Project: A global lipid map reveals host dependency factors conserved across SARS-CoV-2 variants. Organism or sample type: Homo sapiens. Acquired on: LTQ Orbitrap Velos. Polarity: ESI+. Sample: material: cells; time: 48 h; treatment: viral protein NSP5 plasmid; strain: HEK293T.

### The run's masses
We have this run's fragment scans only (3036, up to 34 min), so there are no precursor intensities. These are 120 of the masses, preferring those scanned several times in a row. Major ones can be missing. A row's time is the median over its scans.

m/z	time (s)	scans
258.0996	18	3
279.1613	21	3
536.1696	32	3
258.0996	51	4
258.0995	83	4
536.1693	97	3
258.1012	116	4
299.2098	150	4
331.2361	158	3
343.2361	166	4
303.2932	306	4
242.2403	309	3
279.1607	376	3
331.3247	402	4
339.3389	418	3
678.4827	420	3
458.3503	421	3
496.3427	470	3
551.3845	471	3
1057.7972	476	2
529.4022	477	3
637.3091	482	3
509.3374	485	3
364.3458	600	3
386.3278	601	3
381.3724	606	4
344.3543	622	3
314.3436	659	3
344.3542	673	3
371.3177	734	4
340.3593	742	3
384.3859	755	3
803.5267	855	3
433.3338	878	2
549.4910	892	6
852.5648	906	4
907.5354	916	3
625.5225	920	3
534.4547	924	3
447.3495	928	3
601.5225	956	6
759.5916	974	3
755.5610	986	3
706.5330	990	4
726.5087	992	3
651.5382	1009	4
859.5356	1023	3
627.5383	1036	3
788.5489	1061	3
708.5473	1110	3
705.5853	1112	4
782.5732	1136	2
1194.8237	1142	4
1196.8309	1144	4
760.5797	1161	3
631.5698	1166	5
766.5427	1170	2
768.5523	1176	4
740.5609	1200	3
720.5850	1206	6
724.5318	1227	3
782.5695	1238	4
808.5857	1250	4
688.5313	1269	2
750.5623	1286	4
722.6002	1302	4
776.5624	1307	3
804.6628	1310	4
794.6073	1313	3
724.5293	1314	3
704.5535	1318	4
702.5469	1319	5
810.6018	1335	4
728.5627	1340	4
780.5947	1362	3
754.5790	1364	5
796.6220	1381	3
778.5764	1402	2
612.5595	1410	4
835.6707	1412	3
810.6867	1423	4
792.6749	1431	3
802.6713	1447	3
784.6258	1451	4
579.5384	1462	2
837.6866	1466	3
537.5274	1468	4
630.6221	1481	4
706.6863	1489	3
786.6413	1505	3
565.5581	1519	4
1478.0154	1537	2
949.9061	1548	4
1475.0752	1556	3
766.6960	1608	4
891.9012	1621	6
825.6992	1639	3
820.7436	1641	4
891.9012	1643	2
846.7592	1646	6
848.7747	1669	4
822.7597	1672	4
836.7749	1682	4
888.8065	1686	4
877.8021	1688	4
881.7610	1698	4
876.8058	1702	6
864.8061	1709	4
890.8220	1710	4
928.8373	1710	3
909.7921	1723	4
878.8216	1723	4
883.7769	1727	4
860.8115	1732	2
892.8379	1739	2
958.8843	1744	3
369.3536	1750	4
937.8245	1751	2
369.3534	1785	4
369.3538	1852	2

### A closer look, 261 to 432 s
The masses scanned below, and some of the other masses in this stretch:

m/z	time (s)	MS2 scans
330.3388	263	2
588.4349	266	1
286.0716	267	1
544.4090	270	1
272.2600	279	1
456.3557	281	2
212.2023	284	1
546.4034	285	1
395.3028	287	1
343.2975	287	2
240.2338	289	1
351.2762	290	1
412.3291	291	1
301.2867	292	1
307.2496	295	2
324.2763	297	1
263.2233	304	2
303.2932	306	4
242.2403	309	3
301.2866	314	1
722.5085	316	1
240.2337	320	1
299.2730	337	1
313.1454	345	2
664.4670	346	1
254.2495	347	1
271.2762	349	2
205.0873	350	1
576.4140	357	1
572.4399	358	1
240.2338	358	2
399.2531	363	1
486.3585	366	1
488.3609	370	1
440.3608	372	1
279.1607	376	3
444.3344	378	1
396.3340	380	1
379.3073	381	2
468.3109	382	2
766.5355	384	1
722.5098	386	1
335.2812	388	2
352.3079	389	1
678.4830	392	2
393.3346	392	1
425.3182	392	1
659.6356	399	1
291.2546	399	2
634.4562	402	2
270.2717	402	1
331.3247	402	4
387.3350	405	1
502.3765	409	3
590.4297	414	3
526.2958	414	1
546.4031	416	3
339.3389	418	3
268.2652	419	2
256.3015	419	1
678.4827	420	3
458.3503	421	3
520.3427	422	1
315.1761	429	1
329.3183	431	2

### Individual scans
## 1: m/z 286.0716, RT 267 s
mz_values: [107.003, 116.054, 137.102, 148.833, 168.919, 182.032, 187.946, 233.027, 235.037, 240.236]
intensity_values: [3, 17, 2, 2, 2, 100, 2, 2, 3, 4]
Tentative composition C10H13ClN5O3+.
Annotated peaks: 182.032 C5H4N5O3+ (C5H9Cl lost)

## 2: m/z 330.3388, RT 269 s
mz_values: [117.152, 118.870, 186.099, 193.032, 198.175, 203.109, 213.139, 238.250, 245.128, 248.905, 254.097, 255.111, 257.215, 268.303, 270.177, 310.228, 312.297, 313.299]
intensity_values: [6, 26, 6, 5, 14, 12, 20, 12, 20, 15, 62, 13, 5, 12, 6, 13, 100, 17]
Tentative composition C20H44NO2+. Some main peaks are unassigned, so the spectrum may be mixed.

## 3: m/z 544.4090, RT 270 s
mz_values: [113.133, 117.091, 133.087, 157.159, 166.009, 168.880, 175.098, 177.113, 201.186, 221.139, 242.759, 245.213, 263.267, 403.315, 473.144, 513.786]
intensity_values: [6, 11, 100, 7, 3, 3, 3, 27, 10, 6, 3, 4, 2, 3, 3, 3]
[M+NH4]+ of C26H54O10; best candidate, uncertain: CCCCCCCCOCCOCCOCCOCCOCCOCCOCCOCCOCCO. Class: Organooxygen compounds.
Annotated peaks: 221.139 C10H21O5+; 201.186 C12H25O2+; 177.113 C8H17O4+; 157.159 C10H21O+; 133.087 C6H13O3+; 117.091 C6H13O2+; 113.133 C8H17+
Ranked candidates for C26H54O10 [M+NH4]+: CCCCCCCCOCCOCCOCCOCCOCCOCCOCCOCCOCCO, p=0.55; CCCCC(CC)COCCOCCOCCOCCOCCOCCOCCOCCOCCO, p=0.06; none of these, p=0.39

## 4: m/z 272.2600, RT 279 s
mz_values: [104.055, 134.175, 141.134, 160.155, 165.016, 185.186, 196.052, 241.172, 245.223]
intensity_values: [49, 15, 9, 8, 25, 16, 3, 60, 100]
Composition C16H34NO2+; not identified further. Some main peaks are unassigned, so the spectrum may be mixed.

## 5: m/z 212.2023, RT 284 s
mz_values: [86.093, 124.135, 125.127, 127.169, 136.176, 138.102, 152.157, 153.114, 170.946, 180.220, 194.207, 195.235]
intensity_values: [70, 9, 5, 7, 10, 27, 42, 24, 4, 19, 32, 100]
Tentative composition C13H26NO+. This scan alone may not settle the call. Some main peaks are unassigned, so the spectrum may be mixed.

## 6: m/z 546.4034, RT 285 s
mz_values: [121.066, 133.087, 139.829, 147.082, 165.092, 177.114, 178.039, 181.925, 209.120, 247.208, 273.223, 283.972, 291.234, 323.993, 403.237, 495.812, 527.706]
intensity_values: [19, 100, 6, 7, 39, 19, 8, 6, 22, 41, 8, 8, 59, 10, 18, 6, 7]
[M+NH4]+ of C29H52O8; a weak lead is CCCCCCCCCc1ccc(OCCOCCOCCOCCOCCOCCOCCO)cc1 or something close to it.
Annotated peaks: 291.234 C19H31O2+; 273.223 C19H29O+; 247.208 C17H27O+; 165.092 C10H13O2+; 147.082 C10H11O+; 121.066 C8H9O+
Ranked candidates for C29H52O8 [M+NH4]+: CCCCCCCCCc1ccc(OCCOCCOCCOCCOCCOCCOCCO)cc1, p=0.21; CCCCCCC(C)(C)c1ccc(OCCOCCOCCOCCOCCOCCOCCO)cc1, p=0.17; none of these, p=0.62

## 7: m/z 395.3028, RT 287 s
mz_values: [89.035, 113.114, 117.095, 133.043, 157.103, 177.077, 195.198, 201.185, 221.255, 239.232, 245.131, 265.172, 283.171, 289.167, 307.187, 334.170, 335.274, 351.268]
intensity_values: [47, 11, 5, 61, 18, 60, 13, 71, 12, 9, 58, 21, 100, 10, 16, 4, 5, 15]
Tentative composition C20H43O7+. This scan alone may not settle the call. Some main peaks are unassigned, so the spectrum may be mixed.

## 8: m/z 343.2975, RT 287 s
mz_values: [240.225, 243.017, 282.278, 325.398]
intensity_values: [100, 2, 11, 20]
Tentative composition C19H39N2O3+. Some main peaks are unassigned, so the spectrum may be mixed.

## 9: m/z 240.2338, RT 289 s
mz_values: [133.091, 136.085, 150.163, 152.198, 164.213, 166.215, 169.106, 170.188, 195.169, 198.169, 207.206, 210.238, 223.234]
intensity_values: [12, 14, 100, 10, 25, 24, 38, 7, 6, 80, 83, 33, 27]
Tentative composition C15H30NO+. This scan alone may not settle the call. Some main peaks are unassigned, so the spectrum may be mixed.

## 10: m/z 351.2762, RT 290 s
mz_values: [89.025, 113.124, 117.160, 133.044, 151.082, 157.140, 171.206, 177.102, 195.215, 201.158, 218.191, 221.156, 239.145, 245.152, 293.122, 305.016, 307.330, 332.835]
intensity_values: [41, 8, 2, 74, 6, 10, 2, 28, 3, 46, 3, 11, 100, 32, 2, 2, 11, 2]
Composition C18H39O6+; not identified further. This scan alone may not settle the call. Some main peaks are unassigned, so the spectrum may be mixed.

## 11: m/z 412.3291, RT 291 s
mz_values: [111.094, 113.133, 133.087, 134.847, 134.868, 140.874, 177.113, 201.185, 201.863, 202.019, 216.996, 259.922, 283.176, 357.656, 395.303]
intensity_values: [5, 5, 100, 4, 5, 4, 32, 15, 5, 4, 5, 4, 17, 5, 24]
[M+NH4]+ of C20H42O7; best candidate, uncertain: CCCCCCCCOCCOCCOCCOCCOCCOCCO. Class: Organooxygen compounds.
Annotated peaks: 395.303 C20H43O7+ (NH3 lost); 283.176 C12H27O7+ (C8H19N lost); 201.185 C12H25O2+; 177.113 C8H17O4+; 133.087 C6H13O3+; 113.133 C8H17+
Ranked candidates for C20H42O7 [M+NH4]+: CCCCCCCCOCCOCCOCCOCCOCCOCCO, p=0.52; none of these, p=0.48

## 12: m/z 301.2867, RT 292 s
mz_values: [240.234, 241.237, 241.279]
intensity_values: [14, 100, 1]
Tentative composition C17H37N2O2+. Some main peaks are unassigned, so the spectrum may be mixed.

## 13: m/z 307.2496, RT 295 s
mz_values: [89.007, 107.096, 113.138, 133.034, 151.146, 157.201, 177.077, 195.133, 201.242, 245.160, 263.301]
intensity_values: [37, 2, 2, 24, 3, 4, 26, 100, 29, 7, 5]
Composition C16H35O5+; not identified further. This scan alone may not settle the call. Some main peaks are unassigned, so the spectrum may be mixed.

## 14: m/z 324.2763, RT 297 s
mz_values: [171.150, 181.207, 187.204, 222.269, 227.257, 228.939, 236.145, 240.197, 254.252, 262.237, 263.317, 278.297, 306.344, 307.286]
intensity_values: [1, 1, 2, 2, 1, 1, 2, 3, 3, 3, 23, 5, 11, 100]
Tentative composition C16H38NO5+. This ion alone may not settle the call. Some main peaks are unassigned, so the spectrum may be mixed.

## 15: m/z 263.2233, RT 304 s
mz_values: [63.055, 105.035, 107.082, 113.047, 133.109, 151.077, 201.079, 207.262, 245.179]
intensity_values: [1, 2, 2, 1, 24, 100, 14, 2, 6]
Composition C14H31O4+; not identified further. This scan alone may not settle the call. Some main peaks are unassigned, so the spectrum may be mixed.

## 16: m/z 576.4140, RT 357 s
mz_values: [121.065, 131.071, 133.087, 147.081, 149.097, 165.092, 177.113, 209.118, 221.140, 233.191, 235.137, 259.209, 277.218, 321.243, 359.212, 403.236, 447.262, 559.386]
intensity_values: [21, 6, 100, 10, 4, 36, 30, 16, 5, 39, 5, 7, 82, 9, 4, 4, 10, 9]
Composition C30H58NO9+; not identified further. Class: Benzene and substituted derivatives.
Annotated peaks: 559.386 C30H55O9+ (NH3 lost); 447.262 C22H39O9+ (C8H19N lost); 277.218 C18H29O2+; 233.191 C16H25O+; 221.140 C10H21O5+; 209.118 C12H17O3+; 177.113 C8H17O4+; 165.092 C10H13O2+; 149.097 C10H13O+; 147.081 C10H11O+; 133.087 C6H13O3+; 131.071 C6H11O3+; 121.065 C8H9O+

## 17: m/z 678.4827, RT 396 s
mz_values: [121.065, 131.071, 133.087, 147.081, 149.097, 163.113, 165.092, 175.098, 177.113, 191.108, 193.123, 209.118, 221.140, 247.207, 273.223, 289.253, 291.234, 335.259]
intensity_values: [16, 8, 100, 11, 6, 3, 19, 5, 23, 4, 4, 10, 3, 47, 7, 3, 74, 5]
[M+NH4]+ of C35H64O11; a weak lead is CCCCCCCCCc1ccc(OCCOCCOCCOCCOCCOCCOCCOCCOCCOCCO)cc1 or something close to it. Class: Phenol ethers.
Annotated peaks: 335.259 C21H35O3+; 291.234 C19H31O2+; 273.223 C19H29O+; 247.207 C17H27O+; 209.118 C12H17O3+; 193.123 C12H17O2+; 177.113 C8H17O4+; 175.098 C8H15O4+; 165.092 C10H13O2+; 149.097 C10H13O+; 147.081 C10H11O+; 133.087 C6H13O3+; 131.071 C6H11O3+; 121.065 C8H9O+
Ranked candidates for C35H64O11 [M+NH4]+: CCCCCCCCCc1ccc(OCCOCCOCCOCCOCCOCCOCCOCCOCCOCCO)cc1, p=0.34; CC(C)CC(C)CC(C)c1ccc(OCCOCCOCCOCCOCCOCCOCCOCCOCCOCCO)cc1, p=0.06; CCC(C)CCC(CC)c1ccc(OCCOCCOCCOCCOCCOCCOCCOCCOCCOCCO)cc1, p=0.06; CCCCCCC(C)(C)c1ccc(OCCOCCOCCOCCOCCOCCOCCOCCOCCOCCO)cc1, p=0.04; CC(C)CCCCCCc1ccc(OCCOCCOCCOCCOCCOCCOCCOCCOCCOCCO)cc1, p=0.03; none of these, p=0.47

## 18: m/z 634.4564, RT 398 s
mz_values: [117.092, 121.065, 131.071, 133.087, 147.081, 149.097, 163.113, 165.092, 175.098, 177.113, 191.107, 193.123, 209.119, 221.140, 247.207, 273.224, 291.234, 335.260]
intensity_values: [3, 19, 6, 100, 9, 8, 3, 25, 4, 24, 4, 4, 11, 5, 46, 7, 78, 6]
[M+NH4]+ of C33H60O10; best candidate, uncertain: Nonoxynol-9, CCCCCCCCCc1ccc(OCCOCCOCCOCCOCCOCCOCCOCCOCCO)cc1. Class: Phenol ethers.
Annotated peaks: 335.260 C21H35O3+; 291.234 C19H31O2+; 247.207 C17H27O+; 221.140 C10H21O5+; 209.119 C12H17O3+; 191.107 C12H15O2+; 177.113 C8H17O4+; 165.092 C10H13O2+; 149.097 C10H13O+; 147.081 C10H11O+; 133.087 C6H13O3+; 131.071 C6H11O3+; 121.065 C8H9O+
Ranked candidates for C33H60O10 [M+NH4]+: Nonoxynol-9, CCCCCCCCCc1ccc(OCCOCCOCCOCCOCCOCCOCCOCCOCCO)cc1, p=0.52; CCC(C)CCC(CC)c1ccc(OCCOCCOCCOCCOCCOCCOCCOCCOCCO)cc1, p=0.07; CCC(C)CC(C)(CC)c1ccc(OCCOCCOCCOCCOCCOCCOCCOCCOCCO)cc1, p=0.06; CCCCCCC(C)(C)c1ccc(OCCOCCOCCOCCOCCOCCOCCOCCOCCO)cc1, p=0.05; none of these, p=0.30

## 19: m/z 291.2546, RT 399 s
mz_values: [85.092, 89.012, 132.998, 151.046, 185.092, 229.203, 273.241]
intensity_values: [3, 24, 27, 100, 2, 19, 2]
Tentative composition C16H35O4+. This scan alone may not settle the call. Some main peaks are unassigned, so the spectrum may be mixed.

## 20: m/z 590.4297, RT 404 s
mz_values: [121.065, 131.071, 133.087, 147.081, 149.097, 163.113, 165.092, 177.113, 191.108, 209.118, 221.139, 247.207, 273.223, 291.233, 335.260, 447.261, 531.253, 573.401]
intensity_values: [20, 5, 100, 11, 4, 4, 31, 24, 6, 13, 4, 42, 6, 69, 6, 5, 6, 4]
[M+NH4]+ of C31H56O9; a weak lead is CCCCCCCCCc1ccc(OCCOCCOCCOCCOCCOCCOCCOCCO)cc1 or something close to it. Class: Phenol ethers.
Annotated peaks: 573.401 C31H57O9+ (NH3 lost); 447.261 C22H39O9+ (C9H21N lost); 291.233 C19H31O2+; 273.223 C19H29O+; 247.207 C17H27O+; 209.118 C12H17O3+; 191.108 C12H15O2+; 165.092 C10H13O2+; 149.097 C10H13O+; 147.081 C10H11O+; 131.071 C6H11O3+; 121.065 C8H9O+
Ranked candidates for C31H56O9 [M+NH4]+: CCCCCCCCCc1ccc(OCCOCCOCCOCCOCCOCCOCCOCCO)cc1, p=0.40; CCCCCCC(C)(C)c1ccc(OCCOCCOCCOCCOCCOCCOCCOCCO)cc1, p=0.08; CCCCC(CCCC)c1ccc(OCCOCCOCCOCCOCCOCCOCCOCCO)cc1, p=0.04; CCC(C)CCC(CC)c1ccc(OCCOCCOCCOCCOCCOCCOCCOCCO)cc1, p=0.04; none of these, p=0.44

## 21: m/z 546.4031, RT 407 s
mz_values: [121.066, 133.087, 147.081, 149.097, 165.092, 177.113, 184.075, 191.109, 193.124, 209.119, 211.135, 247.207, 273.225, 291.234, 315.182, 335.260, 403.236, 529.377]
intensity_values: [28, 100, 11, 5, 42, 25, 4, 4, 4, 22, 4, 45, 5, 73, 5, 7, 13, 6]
[M+NH4]+ of C29H52O8; a weak lead is CCCCCCCCCc1ccc(OCCOCCOCCOCCOCCOCCOCCO)cc1 or something close to it.
Annotated peaks: 529.377 C29H53O8+ (NH3 lost); 403.236 C20H35O8+ (C9H21N lost); 315.182 C16H27O6+; 291.234 C19H31O2+; 247.207 C17H27O+; 209.119 C12H17O3+; 193.124 C12H17O2+; 165.092 C10H13O2+; 149.097 C10H13O+; 147.081 C10H11O+; 121.066 C8H9O+
Ranked candidates for C29H52O8 [M+NH4]+: CCCCCCCCCc1ccc(OCCOCCOCCOCCOCCOCCOCCO)cc1, p=0.21; CCCCCCC(C)(C)c1ccc(OCCOCCOCCOCCOCCOCCOCCO)cc1, p=0.17; none of these, p=0.62

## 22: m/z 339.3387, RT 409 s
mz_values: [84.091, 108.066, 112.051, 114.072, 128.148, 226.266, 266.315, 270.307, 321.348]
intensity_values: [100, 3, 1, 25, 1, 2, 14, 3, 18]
Composition C21H43N2O+; not identified further. This scan alone may not settle the call. Some main peaks are unassigned, so the spectrum may be mixed.

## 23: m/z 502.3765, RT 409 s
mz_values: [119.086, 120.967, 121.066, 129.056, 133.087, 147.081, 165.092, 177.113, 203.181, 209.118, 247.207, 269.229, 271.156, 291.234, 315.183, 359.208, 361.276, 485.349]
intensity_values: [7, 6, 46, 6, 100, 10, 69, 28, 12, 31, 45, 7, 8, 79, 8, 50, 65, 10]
[M+NH4]+ of C27H48O7; a weak lead is CCCCCCCCCc1ccc(OCCOCCOCCOCCOCCOCCO)cc1 or something close to it.
Annotated peaks: 359.208 C18H31O7+ (C9H21N lost); 271.156 C14H23O5+; 269.229 C20H29+; 247.207 C17H27O+; 209.118 C12H17O3+; 203.181 C15H23+; 165.092 C10H13O2+; 147.081 C10H11O+; 129.056 C6H9O3+; 121.066 C8H9O+; 119.086 C9H11+
Ranked candidates for C27H48O7 [M+NH4]+: CCCCCCCCCc1ccc(OCCOCCOCCOCCOCCOCCO)cc1, p=0.21; CCCCCCC(C)(C)c1ccc(OCCOCCOCCOCCOCCOCCO)cc1, p=0.09; none of these, p=0.70

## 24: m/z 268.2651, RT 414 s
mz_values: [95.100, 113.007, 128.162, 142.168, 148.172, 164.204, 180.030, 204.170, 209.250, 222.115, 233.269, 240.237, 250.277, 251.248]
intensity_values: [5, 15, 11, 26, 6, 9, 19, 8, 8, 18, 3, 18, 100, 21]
Tentative composition C17H34NO+. This scan alone may not settle the call. Some main peaks are unassigned, so the spectrum may be mixed.

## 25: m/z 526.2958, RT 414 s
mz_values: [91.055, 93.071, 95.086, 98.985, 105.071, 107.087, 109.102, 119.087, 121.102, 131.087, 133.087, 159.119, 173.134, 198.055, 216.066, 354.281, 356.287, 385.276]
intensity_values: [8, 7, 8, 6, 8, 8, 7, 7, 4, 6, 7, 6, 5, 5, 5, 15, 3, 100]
Lipid: LPE 22:6 (C27H44NO7P, [M+H]+). The chain is known only by its carbons and double bonds.
Annotated peaks: 385.276 C25H37O3+ (C2H8NO4P lost); 354.281 C24H36NO+ (C3H9O6P lost); 198.055 C12H8NO2+; 173.134 C13H17+; 159.119 C12H15+; 131.087 C10H11+; 119.087 C9H11+; 109.102 C8H13+; 107.087 C8H11+; 105.071 C8H9+; 98.985 H4O4P+; 95.086 C7H11+; 93.071 C7H9+; 91.055 C7H7+

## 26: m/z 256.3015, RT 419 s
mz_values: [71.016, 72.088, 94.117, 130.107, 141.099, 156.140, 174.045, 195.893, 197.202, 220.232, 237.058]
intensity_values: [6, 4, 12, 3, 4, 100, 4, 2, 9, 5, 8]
Tentative composition C17H38N+. Some main peaks are unassigned, so the spectrum may be mixed.

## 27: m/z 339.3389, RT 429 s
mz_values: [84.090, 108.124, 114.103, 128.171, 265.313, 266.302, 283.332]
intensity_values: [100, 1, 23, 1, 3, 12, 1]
Tentative composition C21H43N2O+. This scan alone may not settle the call. Some main peaks are unassigned, so the spectrum may be mixed.

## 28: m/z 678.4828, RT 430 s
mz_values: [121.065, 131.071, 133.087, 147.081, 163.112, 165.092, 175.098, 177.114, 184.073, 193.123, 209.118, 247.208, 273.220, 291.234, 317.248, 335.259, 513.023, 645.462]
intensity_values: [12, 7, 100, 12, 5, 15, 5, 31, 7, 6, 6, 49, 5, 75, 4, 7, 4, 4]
[M+NH4]+ of C35H64O11; a weak lead is CCCCCCCCCc1ccc(OCCOCCOCCOCCOCCOCCOCCOCCOCCOCCO)cc1 or something close to it. Class: Phenol ethers.
Annotated peaks: 335.259 C21H35O3+; 291.234 C19H31O2+; 247.208 C17H27O+; 209.118 C12H17O3+; 193.123 C12H17O2+; 177.114 C8H17O4+; 175.098 C8H15O4+; 165.092 C10H13O2+; 163.112 C11H15O+; 147.081 C10H11O+; 133.087 C6H13O3+; 131.071 C6H11O3+; 121.065 C8H9O+
Ranked candidates for C35H64O11 [M+NH4]+: CCCCCCCCCc1ccc(OCCOCCOCCOCCOCCOCCOCCOCCOCCOCCO)cc1, p=0.34; CC(C)CC(C)CC(C)c1ccc(OCCOCCOCCOCCOCCOCCOCCOCCOCCOCCO)cc1, p=0.06; CCC(C)CCC(CC)c1ccc(OCCOCCOCCOCCOCCOCCOCCOCCOCCOCCO)cc1, p=0.06; CCCCCCC(C)(C)c1ccc(OCCOCCOCCOCCOCCOCCOCCOCCOCCOCCO)cc1, p=0.04; CC(C)CCCCCCc1ccc(OCCOCCOCCOCCOCCOCCOCCOCCOCCOCCO)cc1, p=0.03; none of these, p=0.47

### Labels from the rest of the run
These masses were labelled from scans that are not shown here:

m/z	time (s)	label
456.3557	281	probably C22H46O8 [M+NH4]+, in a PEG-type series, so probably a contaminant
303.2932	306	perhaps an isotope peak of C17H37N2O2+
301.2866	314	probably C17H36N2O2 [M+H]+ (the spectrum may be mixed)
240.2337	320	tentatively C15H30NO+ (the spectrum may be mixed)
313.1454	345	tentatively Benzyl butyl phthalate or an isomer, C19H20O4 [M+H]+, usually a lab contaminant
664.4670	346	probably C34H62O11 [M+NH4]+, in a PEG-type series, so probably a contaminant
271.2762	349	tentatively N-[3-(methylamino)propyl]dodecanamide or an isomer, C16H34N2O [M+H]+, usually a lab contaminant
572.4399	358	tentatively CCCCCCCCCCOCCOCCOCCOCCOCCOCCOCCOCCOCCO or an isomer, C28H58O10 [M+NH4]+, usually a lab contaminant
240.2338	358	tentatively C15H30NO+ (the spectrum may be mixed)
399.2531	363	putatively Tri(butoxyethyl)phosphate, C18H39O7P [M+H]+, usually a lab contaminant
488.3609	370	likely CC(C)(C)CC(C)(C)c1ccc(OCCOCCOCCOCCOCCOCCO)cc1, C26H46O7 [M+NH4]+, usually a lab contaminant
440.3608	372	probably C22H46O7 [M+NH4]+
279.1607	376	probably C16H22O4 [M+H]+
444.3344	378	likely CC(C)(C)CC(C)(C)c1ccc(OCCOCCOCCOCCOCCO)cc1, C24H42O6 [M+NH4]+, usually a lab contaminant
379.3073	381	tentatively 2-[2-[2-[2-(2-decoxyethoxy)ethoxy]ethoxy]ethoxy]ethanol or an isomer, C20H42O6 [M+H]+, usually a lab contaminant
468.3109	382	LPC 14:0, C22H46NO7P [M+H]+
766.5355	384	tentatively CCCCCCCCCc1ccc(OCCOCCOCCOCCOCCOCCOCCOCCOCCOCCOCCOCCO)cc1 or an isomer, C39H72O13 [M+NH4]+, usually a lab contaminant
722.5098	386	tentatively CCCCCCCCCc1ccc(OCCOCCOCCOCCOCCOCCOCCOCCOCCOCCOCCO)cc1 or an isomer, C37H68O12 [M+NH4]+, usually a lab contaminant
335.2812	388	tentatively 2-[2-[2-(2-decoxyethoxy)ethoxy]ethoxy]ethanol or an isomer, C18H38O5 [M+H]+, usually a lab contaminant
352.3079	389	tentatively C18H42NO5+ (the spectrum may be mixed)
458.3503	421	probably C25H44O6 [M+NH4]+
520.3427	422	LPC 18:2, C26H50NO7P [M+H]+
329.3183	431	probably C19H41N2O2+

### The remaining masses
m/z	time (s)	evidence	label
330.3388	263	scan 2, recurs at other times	tentatively C20H44NO2+ (the spectrum may be mixed) (perhaps background, or a peak's tail)
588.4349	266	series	likely a PEG-type polymer or detergent, in a series 44.026 Da apart in neutral mass
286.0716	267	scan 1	tentatively C10H13ClN5O3+
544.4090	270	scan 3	tentatively CCCCCCCCOCCOCCOCCOCCOCCOCCOCCOCCOCCO, C26H54O10 [M+NH4]+, usually a lab contaminant
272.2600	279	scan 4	probably C16H34NO2+ (the spectrum may be mixed)
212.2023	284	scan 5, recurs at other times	tentatively C13H26NO+ (the spectrum may be mixed) (perhaps background, or a peak's tail)
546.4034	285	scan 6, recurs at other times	tentatively CCCCCCCCCc1ccc(OCCOCCOCCOCCOCCOCCOCCO)cc1 or an isomer, C29H52O8 [M+NH4]+, usually a lab contaminant (perhaps background, or a peak's tail)
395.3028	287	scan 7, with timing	probably [M+H]+ of the molecule that gives 412.3291 (tentatively CCCCCCCCOCCOCCOCCOCCOCCOCCO), usually a lab contaminant
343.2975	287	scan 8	tentatively C19H39N2O3+ (the spectrum may be mixed)
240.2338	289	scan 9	tentatively C15H30NO+ (the spectrum may be mixed)
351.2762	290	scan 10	probably C18H39O6+ (the spectrum may be mixed)
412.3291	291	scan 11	tentatively CCCCCCCCOCCOCCOCCOCCOCCOCCO, C20H42O7 [M+NH4]+, usually a lab contaminant
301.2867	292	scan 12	tentatively C17H37N2O2+ (the spectrum may be mixed)
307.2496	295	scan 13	probably C16H35O5+ (the spectrum may be mixed)
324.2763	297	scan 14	tentatively C16H38NO5+ (the spectrum may be mixed)
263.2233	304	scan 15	probably C14H31O4+ (the spectrum may be mixed)
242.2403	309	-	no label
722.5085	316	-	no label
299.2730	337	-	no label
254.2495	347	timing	probably [M+H-NH3]+ of the molecule that gives 271.2762 (tentatively N-[3-(methylamino)propyl]dodecanamide or an isomer), usually a lab contaminant
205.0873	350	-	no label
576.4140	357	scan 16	C30H58NO9+, in a PEG-type series, so probably a contaminant
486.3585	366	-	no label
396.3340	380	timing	probably [M+NH4]+ of the molecule that gives 379.3073 (C20H42O6), usually a lab contaminant
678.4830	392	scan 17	tentatively CCCCCCCCCc1ccc(OCCOCCOCCOCCOCCOCCOCCOCCOCCOCCO)cc1 or an isomer, C35H64O11 [M+NH4]+, usually a lab contaminant
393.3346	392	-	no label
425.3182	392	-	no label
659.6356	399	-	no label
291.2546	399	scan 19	tentatively C16H35O4+ (the spectrum may be mixed)
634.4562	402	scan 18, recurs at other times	tentatively Nonoxynol-9, C33H60O10 [M+NH4]+, usually a lab contaminant (perhaps background, or a peak's tail)
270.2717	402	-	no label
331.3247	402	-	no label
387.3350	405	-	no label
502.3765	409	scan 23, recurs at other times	tentatively CCCCCCCCCc1ccc(OCCOCCOCCOCCOCCOCCO)cc1 or an isomer, C27H48O7 [M+NH4]+, usually a lab contaminant (perhaps background, or a peak's tail)
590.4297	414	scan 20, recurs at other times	tentatively CCCCCCCCCc1ccc(OCCOCCOCCOCCOCCOCCOCCOCCO)cc1 or an isomer, C31H56O9 [M+NH4]+, usually a lab contaminant (perhaps background, or a peak's tail)
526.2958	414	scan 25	LPE 22:6, C27H44NO7P [M+H]+
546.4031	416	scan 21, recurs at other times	tentatively CCCCCCCCCc1ccc(OCCOCCOCCOCCOCCOCCOCCO)cc1 or an isomer, C29H52O8 [M+NH4]+, usually a lab contaminant (perhaps background, or a peak's tail)
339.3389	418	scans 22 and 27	probably C21H43N2O+ (the spectrum may be mixed)
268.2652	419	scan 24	tentatively C17H34NO+ (the spectrum may be mixed)
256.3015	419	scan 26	tentatively C17H38N+ (the spectrum may be mixed)
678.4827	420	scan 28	tentatively CCCCCCCCCc1ccc(OCCOCCOCCOCCOCCOCCOCCOCCOCCOCCO)cc1 or an isomer, C35H64O11 [M+NH4]+, usually a lab contaminant
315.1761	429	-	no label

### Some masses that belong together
- At 291 s, 2 masses probably come from one molecule, tentatively CCCCCCCCOCCOCCOCCOCCOCCOCCO (C20H42O7), usually a lab contaminant: 412.3291 [M+NH4]+ and 395.3028 [M+H]+.
- At 349 s, 2 masses probably come from one molecule, tentatively N-[3-(methylamino)propyl]dodecanamide or an isomer (C16H34N2O), usually a lab contaminant: 271.2762 [M+H]+ and 254.2495 [M+H-NH3]+.
- At 381 s, 2 masses probably come from one molecule, tentatively 2-[2-[2-[2-(2-decoxyethoxy)ethoxy]ethoxy]ethoxy]ethanol or an isomer (C20H42O6), usually a lab contaminant: 379.3073 [M+H]+ and 396.3340 [M+NH4]+.